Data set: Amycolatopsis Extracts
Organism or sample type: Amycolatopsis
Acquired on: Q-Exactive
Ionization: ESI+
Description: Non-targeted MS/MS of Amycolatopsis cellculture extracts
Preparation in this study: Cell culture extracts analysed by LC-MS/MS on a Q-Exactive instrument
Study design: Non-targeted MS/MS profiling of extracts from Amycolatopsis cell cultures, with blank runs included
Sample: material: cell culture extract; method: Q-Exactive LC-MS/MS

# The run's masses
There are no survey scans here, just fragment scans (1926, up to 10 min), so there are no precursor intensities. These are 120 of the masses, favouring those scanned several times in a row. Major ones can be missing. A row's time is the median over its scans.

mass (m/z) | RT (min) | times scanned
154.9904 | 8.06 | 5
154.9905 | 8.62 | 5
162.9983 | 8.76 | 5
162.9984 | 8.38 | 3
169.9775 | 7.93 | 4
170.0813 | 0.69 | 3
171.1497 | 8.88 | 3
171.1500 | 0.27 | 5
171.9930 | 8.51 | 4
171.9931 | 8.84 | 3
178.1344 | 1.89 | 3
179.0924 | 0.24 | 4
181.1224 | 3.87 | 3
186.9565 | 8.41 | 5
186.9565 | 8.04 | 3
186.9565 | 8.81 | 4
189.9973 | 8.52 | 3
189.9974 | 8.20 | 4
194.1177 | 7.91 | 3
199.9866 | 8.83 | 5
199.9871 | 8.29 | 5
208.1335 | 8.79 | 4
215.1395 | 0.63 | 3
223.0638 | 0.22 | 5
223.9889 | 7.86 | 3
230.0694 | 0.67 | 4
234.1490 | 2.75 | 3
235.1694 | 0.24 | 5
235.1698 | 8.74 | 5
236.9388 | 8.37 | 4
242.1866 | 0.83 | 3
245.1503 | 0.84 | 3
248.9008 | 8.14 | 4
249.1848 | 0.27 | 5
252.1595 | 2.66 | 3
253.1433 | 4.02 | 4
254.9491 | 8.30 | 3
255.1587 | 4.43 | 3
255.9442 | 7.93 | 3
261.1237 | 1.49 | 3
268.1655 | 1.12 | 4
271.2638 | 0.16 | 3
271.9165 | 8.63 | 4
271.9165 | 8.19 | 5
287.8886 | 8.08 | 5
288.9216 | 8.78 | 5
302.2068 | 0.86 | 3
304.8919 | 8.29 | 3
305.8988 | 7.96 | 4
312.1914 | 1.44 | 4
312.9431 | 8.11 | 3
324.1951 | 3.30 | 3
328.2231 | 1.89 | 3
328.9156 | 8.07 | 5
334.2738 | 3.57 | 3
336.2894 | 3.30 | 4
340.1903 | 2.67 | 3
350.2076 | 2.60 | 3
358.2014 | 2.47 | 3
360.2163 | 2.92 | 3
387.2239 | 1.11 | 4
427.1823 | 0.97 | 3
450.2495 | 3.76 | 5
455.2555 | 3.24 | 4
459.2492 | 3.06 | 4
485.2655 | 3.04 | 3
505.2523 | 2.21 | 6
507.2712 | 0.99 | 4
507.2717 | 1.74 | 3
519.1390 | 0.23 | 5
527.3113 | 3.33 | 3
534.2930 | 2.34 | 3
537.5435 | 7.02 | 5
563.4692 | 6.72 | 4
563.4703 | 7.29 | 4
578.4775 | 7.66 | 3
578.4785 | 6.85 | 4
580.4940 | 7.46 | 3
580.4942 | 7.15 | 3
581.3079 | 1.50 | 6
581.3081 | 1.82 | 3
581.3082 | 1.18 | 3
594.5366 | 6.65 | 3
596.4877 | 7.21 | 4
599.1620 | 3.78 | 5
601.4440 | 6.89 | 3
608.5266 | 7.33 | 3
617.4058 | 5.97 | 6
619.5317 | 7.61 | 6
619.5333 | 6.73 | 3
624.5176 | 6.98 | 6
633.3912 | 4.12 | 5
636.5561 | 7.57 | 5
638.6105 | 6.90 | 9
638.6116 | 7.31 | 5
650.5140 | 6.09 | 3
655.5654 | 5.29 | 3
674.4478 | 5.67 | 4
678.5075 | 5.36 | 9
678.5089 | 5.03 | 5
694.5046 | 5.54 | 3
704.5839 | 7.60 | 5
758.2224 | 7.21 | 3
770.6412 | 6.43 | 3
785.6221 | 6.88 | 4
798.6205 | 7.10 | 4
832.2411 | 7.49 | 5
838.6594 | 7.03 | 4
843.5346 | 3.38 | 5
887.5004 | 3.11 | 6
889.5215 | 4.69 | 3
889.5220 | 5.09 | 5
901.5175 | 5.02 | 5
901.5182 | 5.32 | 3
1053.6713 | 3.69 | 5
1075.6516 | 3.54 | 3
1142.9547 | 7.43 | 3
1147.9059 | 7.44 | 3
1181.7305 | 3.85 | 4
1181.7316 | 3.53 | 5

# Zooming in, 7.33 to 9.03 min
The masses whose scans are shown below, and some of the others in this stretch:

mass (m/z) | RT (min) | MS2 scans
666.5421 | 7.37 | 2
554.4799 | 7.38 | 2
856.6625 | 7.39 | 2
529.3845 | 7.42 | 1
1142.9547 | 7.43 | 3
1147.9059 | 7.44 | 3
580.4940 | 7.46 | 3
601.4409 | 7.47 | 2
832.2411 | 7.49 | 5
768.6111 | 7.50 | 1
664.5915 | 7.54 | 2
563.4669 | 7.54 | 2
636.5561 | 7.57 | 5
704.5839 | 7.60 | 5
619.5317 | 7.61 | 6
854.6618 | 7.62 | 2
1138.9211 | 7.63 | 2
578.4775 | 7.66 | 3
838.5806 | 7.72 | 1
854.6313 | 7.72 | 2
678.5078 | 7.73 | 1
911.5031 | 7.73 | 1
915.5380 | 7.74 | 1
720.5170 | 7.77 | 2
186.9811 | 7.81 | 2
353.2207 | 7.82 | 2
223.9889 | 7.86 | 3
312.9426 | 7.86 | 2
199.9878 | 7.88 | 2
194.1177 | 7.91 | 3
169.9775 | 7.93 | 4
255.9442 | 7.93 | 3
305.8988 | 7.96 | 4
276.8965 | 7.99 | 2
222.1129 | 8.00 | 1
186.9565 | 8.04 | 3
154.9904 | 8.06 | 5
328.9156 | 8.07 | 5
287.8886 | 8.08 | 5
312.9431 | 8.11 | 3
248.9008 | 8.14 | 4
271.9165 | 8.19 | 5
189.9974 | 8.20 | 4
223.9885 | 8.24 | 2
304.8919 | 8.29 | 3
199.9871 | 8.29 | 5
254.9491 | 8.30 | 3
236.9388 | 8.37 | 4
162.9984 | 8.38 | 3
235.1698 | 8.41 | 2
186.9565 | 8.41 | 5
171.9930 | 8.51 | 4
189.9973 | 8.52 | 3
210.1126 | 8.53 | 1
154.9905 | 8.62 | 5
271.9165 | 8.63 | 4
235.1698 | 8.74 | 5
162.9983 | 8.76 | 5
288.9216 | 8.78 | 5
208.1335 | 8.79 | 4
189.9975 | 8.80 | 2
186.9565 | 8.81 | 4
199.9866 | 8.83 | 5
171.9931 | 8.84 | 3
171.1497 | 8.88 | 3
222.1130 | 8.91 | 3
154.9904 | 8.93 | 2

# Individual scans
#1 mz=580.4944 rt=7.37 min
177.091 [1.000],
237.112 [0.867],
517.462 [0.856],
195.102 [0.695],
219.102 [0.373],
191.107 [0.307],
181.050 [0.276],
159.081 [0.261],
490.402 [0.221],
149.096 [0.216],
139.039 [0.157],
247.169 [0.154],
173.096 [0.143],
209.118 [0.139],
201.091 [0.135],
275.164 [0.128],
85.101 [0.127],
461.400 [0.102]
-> Tentative composition C35H66NO5+.
Fragment ions:
- 85.101 C6H13+
- 139.039 C7H7O3+
- 149.096 C10H13O+
- 159.081 C11H11O+
- 173.096 C12H13O+
- 177.091 C11H13O2+
- 181.050 C9H9O4+
- 191.107 C12H15O2+
- 195.102 C11H15O3+
- 201.091 C13H13O2+
- 209.118 C12H17O3+
- 219.102 C13H15O3+
- 237.112 C13H17O4+
- 247.169 C16H23O2+
- 275.164 C17H23O3+
- 461.400 C30H53O3+
- 490.402 C31H54O4+•
- 517.462 C34H61O3+ (loss of CH5NO2)

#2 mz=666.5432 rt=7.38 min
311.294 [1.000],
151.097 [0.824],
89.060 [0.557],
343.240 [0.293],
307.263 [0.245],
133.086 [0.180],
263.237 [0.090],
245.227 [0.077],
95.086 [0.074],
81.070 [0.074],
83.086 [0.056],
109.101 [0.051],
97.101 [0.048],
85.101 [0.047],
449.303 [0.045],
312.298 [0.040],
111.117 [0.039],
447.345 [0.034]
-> Fragments with one fitting formula: 109.101 C8H13+, 95.086 C7H11+, 89.060 C4H9O2+, 83.086 C6H11+, 81.070 C6H9+. Formula: undetermined. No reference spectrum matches.

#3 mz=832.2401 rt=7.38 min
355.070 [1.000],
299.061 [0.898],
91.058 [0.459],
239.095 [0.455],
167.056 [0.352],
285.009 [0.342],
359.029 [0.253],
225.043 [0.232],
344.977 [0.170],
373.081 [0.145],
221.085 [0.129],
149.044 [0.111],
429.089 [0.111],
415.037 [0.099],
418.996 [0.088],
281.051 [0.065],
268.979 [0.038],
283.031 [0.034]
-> Reads as siloxane background ion.

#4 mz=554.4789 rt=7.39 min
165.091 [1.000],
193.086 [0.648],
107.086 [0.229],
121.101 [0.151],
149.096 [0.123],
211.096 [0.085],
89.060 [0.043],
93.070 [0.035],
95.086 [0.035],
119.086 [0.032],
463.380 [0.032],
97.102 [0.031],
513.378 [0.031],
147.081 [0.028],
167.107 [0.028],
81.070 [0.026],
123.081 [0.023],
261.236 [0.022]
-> Ion C33H64NO5+, likely [M+NH4]+ of C33H60O5; structure open.
Fragment ions:
- 107.086 C8H11+
- 121.101 C9H13+
- 149.096 C10H13O+
- 165.091 C10H13O2+
- 193.086 C11H13O3+
- 211.096 C11H15O4+

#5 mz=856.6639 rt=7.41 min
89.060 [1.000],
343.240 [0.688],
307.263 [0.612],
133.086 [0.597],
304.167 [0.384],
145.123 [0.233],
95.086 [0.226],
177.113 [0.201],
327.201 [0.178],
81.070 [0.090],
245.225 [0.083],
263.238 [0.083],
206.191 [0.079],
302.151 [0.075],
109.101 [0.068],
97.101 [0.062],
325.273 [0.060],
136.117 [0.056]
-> Fragments with one fitting formula: 145.123 C8H17O2+, 133.086 C6H13O3+, 109.101 C8H13+, 97.101 C7H13+, 95.086 C7H11+, 89.060 C4H9O2+, 81.070 C6H9+. Formula: undetermined. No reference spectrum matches.

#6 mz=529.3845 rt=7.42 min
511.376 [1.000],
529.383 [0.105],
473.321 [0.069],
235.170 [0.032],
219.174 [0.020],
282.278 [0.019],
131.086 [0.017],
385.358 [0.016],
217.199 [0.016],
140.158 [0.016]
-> Neutral losses: H2O to 511.376. Candidate ion formulas, none certain: C28H53N2O7+, score 0.86. If right, neutral C28H52N2O7, [M+H]+. Assuming C28H53N2O7+: fragments: 511.376 C28H51N2O6+, 473.321 C24H45N2O7+. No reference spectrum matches.

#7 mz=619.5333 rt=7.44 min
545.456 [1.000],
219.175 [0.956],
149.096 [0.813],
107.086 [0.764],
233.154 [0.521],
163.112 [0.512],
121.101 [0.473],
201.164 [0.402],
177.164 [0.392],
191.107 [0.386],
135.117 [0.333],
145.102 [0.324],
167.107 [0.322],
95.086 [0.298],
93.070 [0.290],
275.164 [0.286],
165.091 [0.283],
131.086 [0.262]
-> Fragments with one fitting formula: 163.112 C11H15O+, 149.096 C10H13O+, 145.102 C11H13+, 135.117 C10H15+, 131.086 C10H11+, 121.101 C9H13+, 107.086 C8H11+, 95.086 C7H11+, 93.070 C7H9+. Candidate ion formulas, none certain: C39H71O5+, score 0.29. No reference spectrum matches.

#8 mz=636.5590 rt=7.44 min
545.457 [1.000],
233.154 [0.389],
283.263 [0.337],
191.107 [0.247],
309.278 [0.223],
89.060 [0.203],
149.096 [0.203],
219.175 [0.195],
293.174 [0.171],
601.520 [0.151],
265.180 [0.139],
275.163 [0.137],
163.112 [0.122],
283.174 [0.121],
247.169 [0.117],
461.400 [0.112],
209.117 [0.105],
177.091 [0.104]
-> Ion C39H74NO5+, likely [M+NH4]+ of C39H70O5; structure open.
Fragment ions:
- 149.096 C10H13O+
- 163.112 C11H15O+
- 177.091 C11H13O2+
- 191.107 C12H15O2+
- 209.117 C12H17O3+
- 219.175 C15H23O+
- 233.154 C15H21O2+
- 247.169 C16H23O2+
- 265.180 C16H25O3+
- 275.163 C17H23O3+
- 283.263 C18H35O2+
- 293.174 C17H25O4+
- 309.278 C20H37O2+
- 461.400 C30H53O3+
- 601.520 C39H69O4+ (loss of H2O + NH3)

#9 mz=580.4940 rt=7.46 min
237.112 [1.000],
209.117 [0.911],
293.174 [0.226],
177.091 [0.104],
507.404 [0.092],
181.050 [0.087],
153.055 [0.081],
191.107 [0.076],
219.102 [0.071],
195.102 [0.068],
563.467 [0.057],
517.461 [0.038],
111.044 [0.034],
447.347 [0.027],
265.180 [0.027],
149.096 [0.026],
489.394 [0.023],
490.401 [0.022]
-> Ion C35H66NO5+, likely [M+NH4]+ of C35H62O5; structure open.
Fragment ions:
- 153.055 C8H9O3+
- 177.091 C11H13O2+
- 181.050 C9H9O4+
- 191.107 C12H15O2+
- 195.102 C11H15O3+
- 209.117 C12H17O3+
- 219.102 C13H15O3+
- 237.112 C13H17O4+
- 293.174 C17H25O4+
- 507.404 C31H55O5+ (loss of C4H11N)
- 563.467 C35H63O5+ (loss of NH3)

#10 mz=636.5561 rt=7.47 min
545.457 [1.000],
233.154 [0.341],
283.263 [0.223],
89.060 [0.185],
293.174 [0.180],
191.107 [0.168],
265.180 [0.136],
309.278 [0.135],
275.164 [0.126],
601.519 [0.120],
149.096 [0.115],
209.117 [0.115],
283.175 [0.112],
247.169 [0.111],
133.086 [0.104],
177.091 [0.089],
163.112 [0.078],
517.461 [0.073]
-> Ion C39H74NO5+, likely [M+NH4]+ of C39H70O5; structure open.
Fragment ions:
- 149.096 C10H13O+
- 163.112 C11H15O+
- 177.091 C11H13O2+
- 191.107 C12H15O2+
- 209.117 C12H17O3+
- 233.154 C15H21O2+
- 247.169 C16H23O2+
- 265.180 C16H25O3+
- 275.164 C17H23O3+
- 283.263 C18H35O2+
- 293.174 C17H25O4+
- 309.278 C20H37O2+
- 517.461 C34H61O3+
- 601.519 C39H69O4+ (loss of H2O + NH3)

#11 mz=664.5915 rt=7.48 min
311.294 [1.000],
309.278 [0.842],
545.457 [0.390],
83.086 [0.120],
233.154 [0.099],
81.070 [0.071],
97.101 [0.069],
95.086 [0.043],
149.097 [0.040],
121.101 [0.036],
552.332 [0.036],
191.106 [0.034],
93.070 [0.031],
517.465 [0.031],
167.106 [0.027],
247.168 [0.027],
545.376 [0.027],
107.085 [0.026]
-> Fragments with one fitting formula: 97.101 C7H13+, 83.086 C6H11+, 81.070 C6H9+. Candidate ion formulas, none certain: C41H78NO5+, score 0.15. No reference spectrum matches.

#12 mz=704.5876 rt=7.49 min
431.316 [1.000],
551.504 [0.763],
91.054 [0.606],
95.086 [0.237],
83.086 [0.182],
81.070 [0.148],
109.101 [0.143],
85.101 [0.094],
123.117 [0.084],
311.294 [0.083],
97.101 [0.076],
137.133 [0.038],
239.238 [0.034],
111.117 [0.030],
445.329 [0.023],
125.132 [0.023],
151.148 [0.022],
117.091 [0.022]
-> Ion C43H78NO6+, likely [M+NH4]+ of C43H74O6; structure open.
Candidates for C43H74O6 [M+NH4]+, with the chance of each:
- CCCCCCCCCCCCCCCC(=O)OCC(COC(=O)CCCCCCCCCCCCCCC)OC(=O)Cc1ccccc1: 29%
- CCCCCCCCCCCCCCCC(=O)OCC(COC(=O)Cc1ccccc1)OC(=O)CCCCCCCCCCCCCCC (in silico): 9%
- other: 62%
Fragment ions:
- 81.070 C6H9+
- 83.086 C6H11+
- 85.101 C6H13+
- 91.054 C7H7+
- 95.086 C7H11+
- 97.101 C7H13+
- 109.101 C8H13+
- 123.117 C9H15+
- 311.294 C20H39O2+
- 431.316 C27H43O4+
- 551.504 C35H67O4+

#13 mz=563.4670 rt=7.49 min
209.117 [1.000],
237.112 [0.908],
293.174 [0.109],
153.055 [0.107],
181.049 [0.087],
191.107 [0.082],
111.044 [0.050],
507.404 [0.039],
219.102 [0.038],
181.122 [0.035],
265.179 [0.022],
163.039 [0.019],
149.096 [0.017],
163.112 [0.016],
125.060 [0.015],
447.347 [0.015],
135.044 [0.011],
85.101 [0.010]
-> Appears at about the same time as scan 9, and together they fit one molecule, C35H62O5, as [M+NH4]+ there and [M+H]+ here. That would make the ion C35H63O5+.
Fragment ions:
- 111.044 C6H7O2+
- 153.055 C8H9O3+
- 181.049 C9H9O4+
- 191.107 C12H15O2+
- 209.117 C12H17O3+
- 237.112 C13H17O4+
- 293.174 C17H25O4+

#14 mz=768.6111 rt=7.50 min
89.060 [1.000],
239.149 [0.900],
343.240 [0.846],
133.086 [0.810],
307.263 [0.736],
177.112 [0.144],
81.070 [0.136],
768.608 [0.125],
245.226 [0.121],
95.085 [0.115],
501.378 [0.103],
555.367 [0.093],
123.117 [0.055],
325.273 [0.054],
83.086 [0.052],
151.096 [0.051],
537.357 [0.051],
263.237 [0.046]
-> Fragments with one fitting formula: 123.117 C9H15+, 95.085 C7H11+, 89.060 C4H9O2+, 83.086 C6H11+, 81.070 C6H9+. Formula: undetermined. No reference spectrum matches.

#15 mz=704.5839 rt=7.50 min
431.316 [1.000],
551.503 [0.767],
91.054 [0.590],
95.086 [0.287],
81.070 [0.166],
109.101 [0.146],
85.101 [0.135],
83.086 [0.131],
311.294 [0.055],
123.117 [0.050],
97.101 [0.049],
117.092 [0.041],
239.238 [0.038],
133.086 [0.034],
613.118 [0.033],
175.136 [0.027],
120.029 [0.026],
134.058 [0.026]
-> Ion C43H78NO6+, likely [M+NH4]+ of C43H74O6; structure open. Class: Glycerolipids.
Candidates for C43H74O6 [M+NH4]+, with the chance of each:
- CCCCCCCCCCCCCCCC(=O)OCC(COC(=O)CCCCCCCCCCCCCCC)OC(=O)Cc1ccccc1: 29%
- CCCCCCCCCCCCCCCC(=O)OCC(COC(=O)Cc1ccccc1)OC(=O)CCCCCCCCCCCCCCC (in silico): 9%
- other: 62%
Fragment ions:
- 81.070 C6H9+
- 83.086 C6H11+
- 85.101 C6H13+
- 91.054 C7H7+
- 95.086 C7H11+
- 97.101 C7H13+
- 109.101 C8H13+
- 117.092 C6H13O2+
- 123.117 C9H15+
- 311.294 C20H39O2+
- 431.316 C27H43O4+
- 551.503 C35H67O4+

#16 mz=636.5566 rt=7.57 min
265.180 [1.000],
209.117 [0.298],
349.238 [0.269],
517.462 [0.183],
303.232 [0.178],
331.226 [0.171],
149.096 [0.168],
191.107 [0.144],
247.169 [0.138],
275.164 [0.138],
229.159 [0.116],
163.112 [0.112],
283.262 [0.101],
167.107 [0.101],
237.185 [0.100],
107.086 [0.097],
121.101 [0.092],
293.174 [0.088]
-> Ion C39H74NO5+, likely [M+NH4]+ of C39H70O5; structure open.
Fragment ions:
- 107.086 C8H11+
- 121.101 C9H13+
- 149.096 C10H13O+
- 163.112 C11H15O+
- 167.107 C10H15O2+
- 191.107 C12H15O2+
- 209.117 C12H17O3+
- 229.159 C16H21O+
- 237.185 C15H25O2+
- 247.169 C16H23O2+
- 265.180 C16H25O3+
- 275.164 C17H23O3+
- 283.262 C18H35O2+
- 293.174 C17H25O4+
- 303.232 C20H31O2+
- 331.226 C21H31O3+
- 349.238 C21H33O4+
- 517.462 C34H61O3+

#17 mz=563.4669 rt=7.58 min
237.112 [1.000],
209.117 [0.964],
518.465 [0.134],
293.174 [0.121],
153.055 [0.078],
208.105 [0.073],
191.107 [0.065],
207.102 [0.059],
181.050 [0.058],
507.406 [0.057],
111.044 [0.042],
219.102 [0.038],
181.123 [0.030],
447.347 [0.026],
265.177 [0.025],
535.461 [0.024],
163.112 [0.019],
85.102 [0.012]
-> Elutes with scan 9, and together they fit one molecule, C35H62O5, as [M+NH4]+ there and [M+H]+ here. So this ion is probably C35H63O5+.
Fragment ions:
- 111.044 C6H7O2+
- 153.055 C8H9O3+
- 181.050 C9H9O4+
- 191.107 C12H15O2+
- 207.102 C12H15O3+
- 209.117 C12H17O3+
- 237.112 C13H17O4+
- 293.174 C17H25O4+
- 507.406 C31H55O5+ (loss of C4H8)

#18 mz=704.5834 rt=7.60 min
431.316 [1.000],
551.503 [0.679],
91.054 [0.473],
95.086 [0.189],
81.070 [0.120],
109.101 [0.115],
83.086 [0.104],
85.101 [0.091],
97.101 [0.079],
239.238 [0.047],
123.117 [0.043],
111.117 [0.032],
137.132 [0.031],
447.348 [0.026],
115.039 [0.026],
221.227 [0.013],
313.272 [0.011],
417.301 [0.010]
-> Ion C43H78NO6+, likely [M+NH4]+ of C43H74O6; structure open.
Candidates for C43H74O6 [M+NH4]+, with the chance of each:
- CCCCCCCCCCCCCCCC(=O)OCC(COC(=O)CCCCCCCCCCCCCCC)OC(=O)Cc1ccccc1: 29%
- CCCCCCCCCCCCCCCC(=O)OCC(COC(=O)Cc1ccccc1)OC(=O)CCCCCCCCCCCCCCC (in silico): 9%
- other: 62%
Fragment ions:
- 81.070 C6H9+
- 83.086 C6H11+
- 85.101 C6H13+
- 91.054 C7H7+
- 95.086 C7H11+
- 97.101 C7H13+
- 109.101 C8H13+
- 123.117 C9H15+
- 239.238 C16H31O+
- 431.316 C27H43O4+
- 551.503 C35H67O4+

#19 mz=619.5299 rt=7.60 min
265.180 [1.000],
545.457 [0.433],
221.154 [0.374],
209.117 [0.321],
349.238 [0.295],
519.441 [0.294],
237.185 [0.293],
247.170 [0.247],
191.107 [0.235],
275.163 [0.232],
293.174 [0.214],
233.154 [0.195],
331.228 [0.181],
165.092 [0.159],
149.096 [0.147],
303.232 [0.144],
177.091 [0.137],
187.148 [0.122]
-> Comes out with scan 8, and together they fit one molecule, C39H70O5, as [M+NH4]+ there and [M+H]+ here. The ion is then C39H71O5+.
Fragment ions:
- 149.096 C10H13O+
- 165.092 C10H13O2+
- 177.091 C11H13O2+
- 187.148 C14H19+
- 191.107 C12H15O2+
- 209.117 C12H17O3+
- 221.154 C14H21O2+
- 233.154 C15H21O2+
- 237.185 C15H25O2+
- 247.170 C16H23O2+
- 265.180 C16H25O3+
- 275.163 C17H23O3+
- 293.174 C17H25O4+
- 303.232 C20H31O2+
- 331.228 C21H31O3+
- 349.238 C21H33O4+
- 519.441 C33H59O4+
- 545.457 C35H61O4+ (loss of C4H10O)

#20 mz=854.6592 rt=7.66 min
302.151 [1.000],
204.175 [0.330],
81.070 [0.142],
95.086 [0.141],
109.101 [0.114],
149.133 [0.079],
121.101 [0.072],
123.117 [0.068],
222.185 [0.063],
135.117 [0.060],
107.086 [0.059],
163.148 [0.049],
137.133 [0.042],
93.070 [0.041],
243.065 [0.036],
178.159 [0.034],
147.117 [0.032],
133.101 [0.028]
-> Fragments with one fitting formula: 149.133 C11H17+, 135.117 C10H15+, 123.117 C9H15+, 121.101 C9H13+, 109.101 C8H13+, 107.086 C8H11+, 95.086 C7H11+, 81.070 C6H9+. Formula: undetermined. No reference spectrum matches.

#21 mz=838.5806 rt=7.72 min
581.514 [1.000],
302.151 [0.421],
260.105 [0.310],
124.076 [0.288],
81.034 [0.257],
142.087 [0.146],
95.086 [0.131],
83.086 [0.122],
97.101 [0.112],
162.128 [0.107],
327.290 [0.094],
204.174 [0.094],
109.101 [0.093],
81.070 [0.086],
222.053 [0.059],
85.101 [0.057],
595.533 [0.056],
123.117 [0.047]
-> Tentative composition C43H85NO12P+.
Fragment ions:
- 81.034 C5H5O+
- 81.070 C6H9+
- 83.086 C6H11+
- 85.101 C6H13+
- 95.086 C7H11+
- 97.101 C7H13+
- 109.101 C8H13+
- 123.117 C9H15+
- 162.128 C11H16N+
- 204.174 C14H22N+
- 222.053 C7H13NO5P+
- 260.105 C11H19NO4P+
- 302.151 C14H25NO4P+
- 327.290 C20H39O3+
- 581.514 C36H69O5+

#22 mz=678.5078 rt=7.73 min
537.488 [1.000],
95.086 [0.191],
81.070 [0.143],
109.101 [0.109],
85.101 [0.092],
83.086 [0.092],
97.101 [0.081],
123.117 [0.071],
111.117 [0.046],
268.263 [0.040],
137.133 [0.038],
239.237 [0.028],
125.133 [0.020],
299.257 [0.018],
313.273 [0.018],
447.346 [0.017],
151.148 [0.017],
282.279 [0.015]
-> PE 31:0, C36H72NO8P, [M+H]+; phosphatidylethanolamine by its class-specific fragments.
Fragment ions:
- 81.070 C6H9+
- 83.086 C6H11+
- 85.101 C6H13+
- 95.086 C7H11+
- 97.101 C7H13+
- 109.101 C8H13+
- 111.117 C8H15+
- 123.117 C9H15+
- 537.488 C34H65O4+

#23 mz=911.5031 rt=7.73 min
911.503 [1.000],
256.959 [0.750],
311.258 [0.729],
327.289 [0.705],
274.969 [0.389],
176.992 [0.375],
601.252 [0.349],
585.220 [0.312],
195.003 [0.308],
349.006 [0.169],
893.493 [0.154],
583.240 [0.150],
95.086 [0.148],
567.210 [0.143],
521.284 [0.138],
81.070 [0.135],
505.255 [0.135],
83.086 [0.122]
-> Neutral losses: H2O to 893.493. Fragments with one fitting formula: 95.086 C7H11+, 83.086 C6H11+, 81.070 C6H9+. Formula: undetermined. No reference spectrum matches.

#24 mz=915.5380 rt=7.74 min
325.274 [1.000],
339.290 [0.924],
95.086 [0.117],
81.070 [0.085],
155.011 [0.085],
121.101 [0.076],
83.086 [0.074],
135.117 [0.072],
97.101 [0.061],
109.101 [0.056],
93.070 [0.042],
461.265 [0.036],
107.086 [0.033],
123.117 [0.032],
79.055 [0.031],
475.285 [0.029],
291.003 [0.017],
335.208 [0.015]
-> Tentative composition C44H85O15P2+.
Candidates for C44H84O15P2 [M+H]+, with the chance of each:
- CCCCCCCC=CCCCCCCCC(=O)OCC(O)COP(=O)(O)OCC(O)COP(=O)(O)OCC(O)COC(=O)CCCCCCCC=CCCCCCCCC (in silico): 20%
- other: 80%
Fragment ions:
- 81.070 C6H9+
- 83.086 C6H11+
- 93.070 C7H9+
- 95.086 C7H11+
- 97.101 C7H13+
- 109.101 C8H13+
- 121.101 C9H13+
- 135.117 C10H15+
- 155.011 C3H8O5P+
- 325.274 C20H37O3+
- 339.290 C21H39O3+

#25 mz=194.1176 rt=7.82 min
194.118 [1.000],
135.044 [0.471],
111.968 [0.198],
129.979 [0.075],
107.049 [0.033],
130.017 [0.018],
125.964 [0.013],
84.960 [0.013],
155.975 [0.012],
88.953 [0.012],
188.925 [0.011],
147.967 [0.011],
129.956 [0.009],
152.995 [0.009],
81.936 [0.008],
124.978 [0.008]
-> The ion is C11H16NO2+.
Candidates for C11H16NO2 [M]+, with the chance of each:
- (4-carboxyphenyl)methyl-trimethylazanium, C[N+](C)(C)Cc1ccc(C(=O)O)cc1: 37%
- other: 63%
Fragment ions:
- 107.049 C7H7O+ (loss of C4H9NO)
- 135.044 C8H7O2+ (loss of C3H9N)
- 194.118 C11H16NO2+ (precursor)

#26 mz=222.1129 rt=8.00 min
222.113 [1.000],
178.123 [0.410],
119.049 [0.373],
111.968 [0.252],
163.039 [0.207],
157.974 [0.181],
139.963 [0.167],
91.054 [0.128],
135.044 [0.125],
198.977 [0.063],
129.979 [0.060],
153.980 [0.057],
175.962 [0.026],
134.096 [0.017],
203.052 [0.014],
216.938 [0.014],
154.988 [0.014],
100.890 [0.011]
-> Ion C12H16NO3+, likely [M+H]+ of C12H15NO3; structure open.
Fragment ions:
- 91.054 C7H7+
- 119.049 C8H7O+
- 134.096 C9H12N+ (loss of C3H4O3)
- 135.044 C8H7O2+ (loss of C4H9NO)
- 163.039 C9H7O3+ (loss of C3H9N)
- 178.123 C11H16NO+ (loss of CO2)
- 222.113 C12H16NO3+ (precursor)

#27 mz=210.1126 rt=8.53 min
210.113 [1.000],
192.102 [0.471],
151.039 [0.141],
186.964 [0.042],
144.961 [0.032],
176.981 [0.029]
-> The ion is C11H16NO3+.
Fragment ions:
- 151.039 C8H7O3+ (loss of C3H9N)
- 192.102 C11H14NO2+ (loss of H2O)
- 210.113 C11H16NO3+ (precursor)

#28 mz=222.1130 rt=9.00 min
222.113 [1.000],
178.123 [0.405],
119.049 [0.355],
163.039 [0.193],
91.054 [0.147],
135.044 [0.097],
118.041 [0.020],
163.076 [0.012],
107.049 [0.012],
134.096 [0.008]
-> The ion is C12H16NO3+.
Fragment ions:
- 91.054 C7H7+
- 119.049 C8H7O+
- 135.044 C8H7O2+ (loss of C4H9NO)
- 163.039 C9H7O3+ (loss of C3H9N)
- 178.123 C11H16NO+ (loss of CO2)
- 222.113 C12H16NO3+ (precursor)

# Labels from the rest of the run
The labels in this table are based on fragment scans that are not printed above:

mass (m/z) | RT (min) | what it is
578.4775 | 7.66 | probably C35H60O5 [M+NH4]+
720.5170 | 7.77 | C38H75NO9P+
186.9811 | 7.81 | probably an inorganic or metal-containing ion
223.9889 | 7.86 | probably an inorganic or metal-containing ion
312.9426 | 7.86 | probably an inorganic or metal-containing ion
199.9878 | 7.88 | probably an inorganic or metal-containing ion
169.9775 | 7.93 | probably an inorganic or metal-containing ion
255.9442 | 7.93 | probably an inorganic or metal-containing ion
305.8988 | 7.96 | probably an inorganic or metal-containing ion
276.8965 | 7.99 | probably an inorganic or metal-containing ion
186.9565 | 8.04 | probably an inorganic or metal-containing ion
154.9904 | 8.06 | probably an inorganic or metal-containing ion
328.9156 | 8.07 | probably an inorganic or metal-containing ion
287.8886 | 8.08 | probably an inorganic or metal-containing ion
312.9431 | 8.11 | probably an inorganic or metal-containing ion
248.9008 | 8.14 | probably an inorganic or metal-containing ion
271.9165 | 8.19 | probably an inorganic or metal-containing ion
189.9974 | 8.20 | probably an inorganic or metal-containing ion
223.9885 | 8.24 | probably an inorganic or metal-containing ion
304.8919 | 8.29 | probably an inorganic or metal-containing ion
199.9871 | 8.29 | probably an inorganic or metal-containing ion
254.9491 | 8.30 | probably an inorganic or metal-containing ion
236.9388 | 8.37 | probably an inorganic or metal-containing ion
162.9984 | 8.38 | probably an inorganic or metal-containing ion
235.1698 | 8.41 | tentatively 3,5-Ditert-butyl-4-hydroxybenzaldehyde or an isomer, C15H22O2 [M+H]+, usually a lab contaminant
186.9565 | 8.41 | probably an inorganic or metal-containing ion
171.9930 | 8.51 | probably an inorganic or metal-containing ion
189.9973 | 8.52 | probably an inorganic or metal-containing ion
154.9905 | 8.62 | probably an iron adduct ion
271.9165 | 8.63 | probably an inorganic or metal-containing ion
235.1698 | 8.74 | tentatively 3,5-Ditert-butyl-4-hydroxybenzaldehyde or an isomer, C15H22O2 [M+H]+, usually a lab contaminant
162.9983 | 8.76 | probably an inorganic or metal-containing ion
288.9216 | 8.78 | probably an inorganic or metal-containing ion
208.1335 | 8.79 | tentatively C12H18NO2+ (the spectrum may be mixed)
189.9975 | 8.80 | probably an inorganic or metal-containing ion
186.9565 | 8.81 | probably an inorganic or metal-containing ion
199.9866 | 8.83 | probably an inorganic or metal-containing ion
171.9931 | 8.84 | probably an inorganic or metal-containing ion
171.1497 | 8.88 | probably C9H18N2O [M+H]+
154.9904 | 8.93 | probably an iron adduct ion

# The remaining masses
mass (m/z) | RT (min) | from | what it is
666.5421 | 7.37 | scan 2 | unknown
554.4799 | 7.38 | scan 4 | probably C33H60O5 [M+NH4]+
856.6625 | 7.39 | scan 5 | unknown
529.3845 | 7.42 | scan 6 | unknown
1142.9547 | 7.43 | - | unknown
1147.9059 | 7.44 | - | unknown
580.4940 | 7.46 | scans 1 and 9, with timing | probably [M+NH4]+ of the molecule that gives 563.4669 (C35H62O5)
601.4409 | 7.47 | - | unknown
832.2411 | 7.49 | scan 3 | probably a siloxane background ion
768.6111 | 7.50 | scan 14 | unknown
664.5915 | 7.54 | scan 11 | unknown
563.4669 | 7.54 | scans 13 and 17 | probably C35H62O5 [M+H]+
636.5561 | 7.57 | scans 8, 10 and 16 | probably C39H70O5 [M+NH4]+
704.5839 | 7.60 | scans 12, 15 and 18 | probably C43H74O6 [M+NH4]+
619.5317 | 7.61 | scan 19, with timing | probably [M+H]+ of the molecule that gives 636.5561 (C39H70O5)
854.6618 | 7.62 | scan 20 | unknown
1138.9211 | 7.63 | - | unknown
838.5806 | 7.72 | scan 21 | tentatively C43H85NO12P+
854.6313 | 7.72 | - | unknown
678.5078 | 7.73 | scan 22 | PE 31:0, C36H72NO8P [M+H]+
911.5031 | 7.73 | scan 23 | unknown
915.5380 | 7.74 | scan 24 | tentatively C44H85O15P2+
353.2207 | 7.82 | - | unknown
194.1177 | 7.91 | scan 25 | C11H16NO2+
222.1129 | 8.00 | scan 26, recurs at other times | probably C12H15NO3 [M+H]+ (perhaps background, or a peak's tail)
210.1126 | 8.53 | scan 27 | C11H16NO3+
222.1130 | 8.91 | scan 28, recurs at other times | C12H16NO3+ (perhaps background, or a peak's tail)

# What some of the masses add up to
- At 7.54 min, 2 masses probably come from one molecule, C35H62O5: 563.4669 [M+H]+ and 580.4940 [M+NH4]+.
- At 7.57 min, 2 masses probably come from one molecule, C39H70O5: 636.5561 [M+NH4]+ and 619.5317 [M+H]+.